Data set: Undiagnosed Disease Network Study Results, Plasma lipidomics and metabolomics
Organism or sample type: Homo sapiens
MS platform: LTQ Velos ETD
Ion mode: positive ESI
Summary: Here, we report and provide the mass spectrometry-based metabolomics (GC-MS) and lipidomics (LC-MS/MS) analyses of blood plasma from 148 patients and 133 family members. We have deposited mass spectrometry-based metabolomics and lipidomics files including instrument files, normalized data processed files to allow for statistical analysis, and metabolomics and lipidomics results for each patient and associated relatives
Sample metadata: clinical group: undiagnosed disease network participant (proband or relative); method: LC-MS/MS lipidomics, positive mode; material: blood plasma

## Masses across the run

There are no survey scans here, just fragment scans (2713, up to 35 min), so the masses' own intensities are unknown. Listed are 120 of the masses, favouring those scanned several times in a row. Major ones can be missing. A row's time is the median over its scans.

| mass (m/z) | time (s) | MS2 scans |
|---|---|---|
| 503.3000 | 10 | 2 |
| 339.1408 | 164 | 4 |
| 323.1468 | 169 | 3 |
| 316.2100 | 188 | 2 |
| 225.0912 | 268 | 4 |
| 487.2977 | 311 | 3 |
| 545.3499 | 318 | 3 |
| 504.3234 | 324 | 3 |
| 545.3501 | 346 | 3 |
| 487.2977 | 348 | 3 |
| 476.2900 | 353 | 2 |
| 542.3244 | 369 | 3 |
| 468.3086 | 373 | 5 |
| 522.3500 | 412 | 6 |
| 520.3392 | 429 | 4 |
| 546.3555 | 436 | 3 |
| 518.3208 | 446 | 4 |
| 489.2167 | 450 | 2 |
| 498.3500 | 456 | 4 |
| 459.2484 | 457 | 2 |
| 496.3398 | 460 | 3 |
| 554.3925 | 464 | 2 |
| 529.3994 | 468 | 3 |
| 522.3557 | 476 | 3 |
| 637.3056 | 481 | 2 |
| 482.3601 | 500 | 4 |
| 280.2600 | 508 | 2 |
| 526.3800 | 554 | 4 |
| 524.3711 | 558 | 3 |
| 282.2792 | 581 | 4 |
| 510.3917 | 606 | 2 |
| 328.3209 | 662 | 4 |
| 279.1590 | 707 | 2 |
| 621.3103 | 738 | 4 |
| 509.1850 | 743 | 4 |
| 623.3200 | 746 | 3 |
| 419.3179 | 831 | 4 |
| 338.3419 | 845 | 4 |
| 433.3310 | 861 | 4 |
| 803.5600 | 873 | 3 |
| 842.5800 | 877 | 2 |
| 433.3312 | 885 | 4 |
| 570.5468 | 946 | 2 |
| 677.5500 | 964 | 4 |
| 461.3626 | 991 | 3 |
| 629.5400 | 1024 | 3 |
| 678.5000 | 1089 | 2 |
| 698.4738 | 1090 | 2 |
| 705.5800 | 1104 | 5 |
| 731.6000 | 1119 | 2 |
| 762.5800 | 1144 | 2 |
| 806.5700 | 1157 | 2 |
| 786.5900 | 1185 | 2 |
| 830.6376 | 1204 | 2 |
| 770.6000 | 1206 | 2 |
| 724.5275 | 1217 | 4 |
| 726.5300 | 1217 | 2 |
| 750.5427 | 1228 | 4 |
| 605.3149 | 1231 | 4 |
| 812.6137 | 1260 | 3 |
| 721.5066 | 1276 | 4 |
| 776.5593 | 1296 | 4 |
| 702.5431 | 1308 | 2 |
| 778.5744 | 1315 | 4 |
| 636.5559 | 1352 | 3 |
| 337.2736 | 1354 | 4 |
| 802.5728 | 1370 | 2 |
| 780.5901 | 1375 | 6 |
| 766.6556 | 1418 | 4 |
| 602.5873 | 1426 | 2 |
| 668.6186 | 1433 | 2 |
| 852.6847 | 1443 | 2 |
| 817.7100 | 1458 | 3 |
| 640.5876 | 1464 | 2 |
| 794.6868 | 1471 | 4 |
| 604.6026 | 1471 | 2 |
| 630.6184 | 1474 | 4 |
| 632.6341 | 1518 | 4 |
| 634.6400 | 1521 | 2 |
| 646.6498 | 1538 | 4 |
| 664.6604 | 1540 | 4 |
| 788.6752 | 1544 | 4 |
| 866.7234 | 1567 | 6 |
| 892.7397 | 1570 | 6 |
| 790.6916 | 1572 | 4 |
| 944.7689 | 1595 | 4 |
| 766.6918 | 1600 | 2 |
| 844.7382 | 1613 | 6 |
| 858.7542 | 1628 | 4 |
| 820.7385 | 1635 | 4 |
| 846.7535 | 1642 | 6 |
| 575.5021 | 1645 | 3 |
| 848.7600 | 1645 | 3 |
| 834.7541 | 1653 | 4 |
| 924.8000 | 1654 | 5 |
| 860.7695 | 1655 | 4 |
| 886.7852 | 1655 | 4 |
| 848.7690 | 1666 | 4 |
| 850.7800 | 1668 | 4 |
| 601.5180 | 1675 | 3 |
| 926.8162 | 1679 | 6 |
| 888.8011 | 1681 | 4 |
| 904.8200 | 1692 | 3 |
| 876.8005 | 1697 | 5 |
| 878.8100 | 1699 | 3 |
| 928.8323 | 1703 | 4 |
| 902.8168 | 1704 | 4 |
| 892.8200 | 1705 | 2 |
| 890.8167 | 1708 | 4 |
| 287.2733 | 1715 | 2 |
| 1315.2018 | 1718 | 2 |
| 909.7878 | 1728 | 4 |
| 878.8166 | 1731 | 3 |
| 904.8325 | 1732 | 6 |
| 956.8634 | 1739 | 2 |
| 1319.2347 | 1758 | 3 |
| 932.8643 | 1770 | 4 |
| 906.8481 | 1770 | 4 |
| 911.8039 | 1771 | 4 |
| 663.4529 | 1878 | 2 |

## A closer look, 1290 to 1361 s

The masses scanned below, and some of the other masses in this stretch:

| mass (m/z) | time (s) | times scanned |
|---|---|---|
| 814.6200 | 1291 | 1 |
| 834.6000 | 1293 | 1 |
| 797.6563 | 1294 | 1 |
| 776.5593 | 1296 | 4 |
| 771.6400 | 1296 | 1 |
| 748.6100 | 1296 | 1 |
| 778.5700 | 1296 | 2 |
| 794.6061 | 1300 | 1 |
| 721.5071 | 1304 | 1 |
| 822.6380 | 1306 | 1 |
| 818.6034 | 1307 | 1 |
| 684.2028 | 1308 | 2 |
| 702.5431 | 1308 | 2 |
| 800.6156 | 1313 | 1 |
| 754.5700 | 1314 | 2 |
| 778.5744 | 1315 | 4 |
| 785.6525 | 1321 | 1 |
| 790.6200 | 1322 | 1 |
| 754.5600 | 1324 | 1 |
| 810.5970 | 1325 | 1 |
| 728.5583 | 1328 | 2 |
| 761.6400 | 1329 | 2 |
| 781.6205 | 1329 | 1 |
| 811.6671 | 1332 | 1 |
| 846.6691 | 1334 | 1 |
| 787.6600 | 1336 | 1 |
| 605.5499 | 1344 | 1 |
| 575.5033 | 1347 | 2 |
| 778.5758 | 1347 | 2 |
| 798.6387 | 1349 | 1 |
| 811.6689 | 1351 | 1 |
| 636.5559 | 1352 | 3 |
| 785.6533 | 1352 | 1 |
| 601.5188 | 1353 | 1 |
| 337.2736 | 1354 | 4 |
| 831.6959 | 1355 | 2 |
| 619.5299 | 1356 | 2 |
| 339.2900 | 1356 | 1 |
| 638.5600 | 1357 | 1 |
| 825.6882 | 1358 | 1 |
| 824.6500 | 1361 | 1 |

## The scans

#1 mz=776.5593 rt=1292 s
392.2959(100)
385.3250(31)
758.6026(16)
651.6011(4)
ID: Best ion formula, uncertain: C45H79NO7P+. Likely class: Glycerophospholipids.
Peaks:
392.2959 = C27H38NO+

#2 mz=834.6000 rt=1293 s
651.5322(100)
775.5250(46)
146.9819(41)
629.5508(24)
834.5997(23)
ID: Best ion formula, uncertain: C46H86NNaO8P+. Likely class: Glycerophospholipids.
Peaks:
146.9819 = C2H5NaO4P+
775.5250 = C43H77NaO8P+ loss of C3H9N
834.5997 = precursor

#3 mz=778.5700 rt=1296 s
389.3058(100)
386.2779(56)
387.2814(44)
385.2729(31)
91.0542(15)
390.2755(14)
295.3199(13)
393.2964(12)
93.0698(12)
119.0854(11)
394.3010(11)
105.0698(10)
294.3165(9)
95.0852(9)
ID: Best ion formula, uncertain: C45H81NO7P+. A better scan would help confirm this.
Peaks:
91.0542 = C7H7+
93.0698 = C7H9+
95.0852 = C7H11+
105.0698 = C8H9+
119.0854 = C9H11+
294.3165 = C20H40N+
389.3058 = C25H41O3+
390.2755 = C20H41NO4P+

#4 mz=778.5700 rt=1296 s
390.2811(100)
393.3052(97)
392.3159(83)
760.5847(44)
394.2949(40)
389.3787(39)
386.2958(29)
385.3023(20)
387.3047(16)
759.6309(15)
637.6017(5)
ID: Best ion formula, uncertain: C45H81NO7P+. A better scan would help confirm this.

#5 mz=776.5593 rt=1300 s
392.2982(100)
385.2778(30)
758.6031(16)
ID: Best ion formula, uncertain: C45H79NO7P+. A better scan would help confirm this.

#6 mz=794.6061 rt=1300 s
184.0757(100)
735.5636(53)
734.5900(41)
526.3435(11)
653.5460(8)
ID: Ion C46H85NO7P+, likely [M+H]+ of C46H84NO7P; structure open. Likely class: Glycerophospholipids.
Peaks:
184.0757 = C12H10NO+
526.3435 = C29H51O6P+•
653.5460 = C36H78O7P+

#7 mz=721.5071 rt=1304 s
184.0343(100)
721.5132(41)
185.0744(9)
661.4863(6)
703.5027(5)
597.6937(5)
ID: Best ion formula, uncertain: C38H73O12+. A better scan would help confirm this. Much of the strong signal is not assigned to this ion.

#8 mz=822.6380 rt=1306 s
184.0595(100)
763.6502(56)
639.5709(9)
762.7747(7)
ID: Best ion formula, uncertain: C48H89NO7P+. A better scan would help confirm this.

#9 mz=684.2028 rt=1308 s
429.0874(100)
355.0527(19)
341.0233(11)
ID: Reads as siloxane background ion. A better scan would help confirm this.

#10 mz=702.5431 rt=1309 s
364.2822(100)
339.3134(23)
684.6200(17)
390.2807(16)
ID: Best ion formula, uncertain: C39H77NO7P+. A better scan would help confirm this.

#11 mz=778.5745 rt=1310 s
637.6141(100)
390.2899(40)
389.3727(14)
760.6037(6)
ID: Best ion formula, uncertain: C45H81NO7P+.

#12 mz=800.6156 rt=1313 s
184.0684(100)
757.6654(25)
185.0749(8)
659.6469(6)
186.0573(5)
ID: Best ion formula, uncertain: C45H87NO8P+. A better scan would help confirm this. Much of the strong signal is not assigned to this ion.

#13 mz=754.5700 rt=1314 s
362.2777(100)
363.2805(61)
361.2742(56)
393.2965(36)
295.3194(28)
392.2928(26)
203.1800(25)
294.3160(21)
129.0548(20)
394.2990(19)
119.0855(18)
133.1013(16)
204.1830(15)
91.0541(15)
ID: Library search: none. No formula scored well. By mass alone: 133.1013 C10H13+, 129.0548 C6H9O3+, 119.0855 C9H11+, 91.0541 C7H7+.

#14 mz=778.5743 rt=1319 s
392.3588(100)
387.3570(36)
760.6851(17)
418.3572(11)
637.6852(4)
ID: Ion formula C45H81NO7P+; adduct and structure open. A better scan would help confirm this.

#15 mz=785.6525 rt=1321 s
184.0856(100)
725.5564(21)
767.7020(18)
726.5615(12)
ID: Likely the lipid SM 40:2;O2 (C45H89N2O6P, [M+H]+).

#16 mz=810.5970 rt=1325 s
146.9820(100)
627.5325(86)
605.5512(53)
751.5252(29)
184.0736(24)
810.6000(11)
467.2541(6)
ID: Ion formula C44H86NNaO8P+; adduct and structure open. A better scan would help confirm this.
Peaks:
146.9820 = C2H5NaO4P+
467.2541 = C23H41NaO6P+
605.5512 = C39H73O4+
751.5252 = C41H77NaO8P+ loss of C3H9N
810.6000 = precursor

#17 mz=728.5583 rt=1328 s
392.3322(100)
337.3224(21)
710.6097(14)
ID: Best ion formula, uncertain: C41H79NO7P+. Likely class: Glycerophospholipids. A better scan would help confirm this.
Peaks:
392.3322 = C28H42N+

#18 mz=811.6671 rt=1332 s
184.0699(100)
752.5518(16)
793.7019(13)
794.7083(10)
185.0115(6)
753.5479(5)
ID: Ion formula C47H92N2O6P+; adduct and structure open. A better scan would help confirm this.

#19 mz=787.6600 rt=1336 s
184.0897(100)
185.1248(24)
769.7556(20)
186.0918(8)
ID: Best ion formula, uncertain: C45H90N2O6P+. What was isolated is the M+2 isotope of that ion.

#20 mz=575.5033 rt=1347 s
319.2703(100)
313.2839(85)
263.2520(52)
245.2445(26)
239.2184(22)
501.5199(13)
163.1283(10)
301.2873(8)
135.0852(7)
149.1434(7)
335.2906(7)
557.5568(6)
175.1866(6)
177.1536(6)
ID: Best ion formula, uncertain: C37H67O4+. A better scan would help confirm this.

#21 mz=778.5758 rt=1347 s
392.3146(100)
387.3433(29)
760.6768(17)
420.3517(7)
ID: Best ion formula, uncertain: C45H81NO7P+. Likely class: Glycerophospholipids. A better scan would help confirm this.
Peaks:
392.3146 = C24H42NO3+

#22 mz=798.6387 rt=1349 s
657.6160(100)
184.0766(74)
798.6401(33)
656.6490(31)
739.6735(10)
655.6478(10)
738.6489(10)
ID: Best ion formula, uncertain: C46H89NO7P+. A better scan would help confirm this.
Peaks:
184.0766 = C12H10NO+
657.6160 = C44H81O3+
798.6401 = precursor

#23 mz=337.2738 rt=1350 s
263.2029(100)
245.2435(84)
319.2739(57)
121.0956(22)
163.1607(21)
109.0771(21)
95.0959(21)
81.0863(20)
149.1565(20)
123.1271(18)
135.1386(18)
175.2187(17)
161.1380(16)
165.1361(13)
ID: Best ion formula, uncertain: C21H37O3+. A better scan would help confirm this.

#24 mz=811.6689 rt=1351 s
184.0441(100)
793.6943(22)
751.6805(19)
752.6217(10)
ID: Likely the lipid SM 42:3;O2 (C47H91N2O6P, [M+H]+). A better scan would help confirm this.

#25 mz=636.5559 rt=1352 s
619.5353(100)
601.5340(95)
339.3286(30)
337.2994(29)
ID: Best ion formula, uncertain: C39H74NO5+.

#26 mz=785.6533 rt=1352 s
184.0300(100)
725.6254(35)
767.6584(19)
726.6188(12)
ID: Best ion formula, uncertain: C45H90N2O6P+.

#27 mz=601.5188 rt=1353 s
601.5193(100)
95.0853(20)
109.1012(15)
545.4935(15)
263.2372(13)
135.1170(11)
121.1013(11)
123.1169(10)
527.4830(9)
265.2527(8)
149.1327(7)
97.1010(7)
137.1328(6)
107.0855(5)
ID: Best ion formula, uncertain: C39H69O4+.
Peaks:
95.0853 = C7H11+
97.1010 = C7H13+
107.0855 = C8H11+
109.1012 = C8H13+
121.1013 = C9H13+
123.1169 = C9H15+
135.1170 = C10H15+
137.1328 = C10H17+
149.1327 = C11H17+
263.2372 = C18H31O+
265.2527 = C18H33O+
527.4830 = C36H63O2+ loss of C3H6O2
545.4935 = C36H65O3+ loss of C3H4O
601.5193 = precursor

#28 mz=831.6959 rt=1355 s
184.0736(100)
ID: Ion C47H96N2O7P+, likely [M+H]+ of C47H95N2O7P; structure open.
Peaks:
184.0736 = C5H15NO4P+

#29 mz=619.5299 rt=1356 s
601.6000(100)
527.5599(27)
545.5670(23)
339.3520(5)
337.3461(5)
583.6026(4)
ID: Reads as inorganic or metal-containing ion.

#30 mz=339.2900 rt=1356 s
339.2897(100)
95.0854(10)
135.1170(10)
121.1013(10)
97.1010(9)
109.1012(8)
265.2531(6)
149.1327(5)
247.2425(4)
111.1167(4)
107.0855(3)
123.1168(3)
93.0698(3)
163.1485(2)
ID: Ion C21H39O3+, likely [M+H-H2O]+ of C21H40O4; structure open.
Peaks:
93.0698 = C7H9+
95.0854 = C7H11+
97.1010 = C7H13+
107.0855 = C8H11+
109.1012 = C8H13+
111.1167 = C8H15+
121.1013 = C9H13+
123.1168 = C9H15+
135.1170 = C10H15+
149.1327 = C11H17+
163.1485 = C12H19+
247.2425 = C18H31+ loss of C3H8O3
265.2531 = C18H33O+ loss of C3H6O2
339.2897 = precursor

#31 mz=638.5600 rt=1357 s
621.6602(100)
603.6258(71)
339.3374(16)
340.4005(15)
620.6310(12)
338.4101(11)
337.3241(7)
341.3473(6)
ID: Reads as inorganic or metal-containing ion. A better scan would help confirm this.

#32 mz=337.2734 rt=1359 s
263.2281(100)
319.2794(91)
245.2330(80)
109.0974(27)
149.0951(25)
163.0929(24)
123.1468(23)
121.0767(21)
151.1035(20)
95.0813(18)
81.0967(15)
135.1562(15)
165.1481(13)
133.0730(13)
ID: Best ion formula, uncertain: C21H37O3+.

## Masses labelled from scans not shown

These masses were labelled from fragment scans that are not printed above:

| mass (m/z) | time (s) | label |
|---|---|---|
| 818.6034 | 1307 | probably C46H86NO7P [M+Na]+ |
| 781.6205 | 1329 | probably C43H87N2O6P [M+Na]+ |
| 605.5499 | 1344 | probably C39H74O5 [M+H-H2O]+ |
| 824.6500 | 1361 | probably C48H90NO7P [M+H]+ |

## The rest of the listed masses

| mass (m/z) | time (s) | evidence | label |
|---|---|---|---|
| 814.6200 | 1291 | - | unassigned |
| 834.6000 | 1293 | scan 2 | tentatively C46H86NNaO8P+ |
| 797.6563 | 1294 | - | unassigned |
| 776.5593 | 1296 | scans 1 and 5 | tentatively C45H79NO7P+ |
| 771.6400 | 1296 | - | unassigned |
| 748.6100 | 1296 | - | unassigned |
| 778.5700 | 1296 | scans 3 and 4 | tentatively C45H81NO7P+ |
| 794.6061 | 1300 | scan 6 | probably C46H84NO7P [M+H]+ |
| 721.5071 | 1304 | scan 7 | tentatively C38H73O12+ (the spectrum may be mixed) |
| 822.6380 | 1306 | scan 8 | tentatively C48H89NO7P+ |
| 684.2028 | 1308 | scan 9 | probably a siloxane background ion |
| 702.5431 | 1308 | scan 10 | tentatively C39H77NO7P+ |
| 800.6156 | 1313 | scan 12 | tentatively C45H87NO8P+ (the spectrum may be mixed) |
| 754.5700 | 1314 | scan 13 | unassigned |
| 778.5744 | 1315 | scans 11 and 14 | tentatively C45H81NO7P+ |
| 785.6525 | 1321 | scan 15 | likely SM 40:2;O2, C45H89N2O6P [M+H]+ |
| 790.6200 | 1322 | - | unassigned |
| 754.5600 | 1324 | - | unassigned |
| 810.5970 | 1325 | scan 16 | probably C44H86NNaO8P+ |
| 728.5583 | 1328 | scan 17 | tentatively C41H79NO7P+ |
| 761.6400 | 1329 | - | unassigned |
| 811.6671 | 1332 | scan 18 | probably C47H92N2O6P+ |
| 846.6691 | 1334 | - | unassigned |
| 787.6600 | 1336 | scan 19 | perhaps an isotope peak of C45H90N2O6P+ |
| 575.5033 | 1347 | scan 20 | tentatively C37H67O4+ |
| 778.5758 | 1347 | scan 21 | tentatively C45H81NO7P+ |
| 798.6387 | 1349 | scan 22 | tentatively C46H89NO7P+ |
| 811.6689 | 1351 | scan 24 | likely SM 42:3;O2, C47H91N2O6P [M+H]+ |
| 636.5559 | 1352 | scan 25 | tentatively C39H74NO5+ |
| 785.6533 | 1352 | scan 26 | tentatively C45H90N2O6P+ |
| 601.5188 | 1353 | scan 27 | tentatively C39H69O4+ |
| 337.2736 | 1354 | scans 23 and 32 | tentatively C21H37O3+ |
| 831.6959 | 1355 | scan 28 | probably C47H95N2O7P [M+H]+ |
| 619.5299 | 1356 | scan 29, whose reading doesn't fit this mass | unassigned |
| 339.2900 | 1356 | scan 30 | probably C21H40O4 [M+H-H2O]+ |
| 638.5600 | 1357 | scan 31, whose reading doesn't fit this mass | unassigned |
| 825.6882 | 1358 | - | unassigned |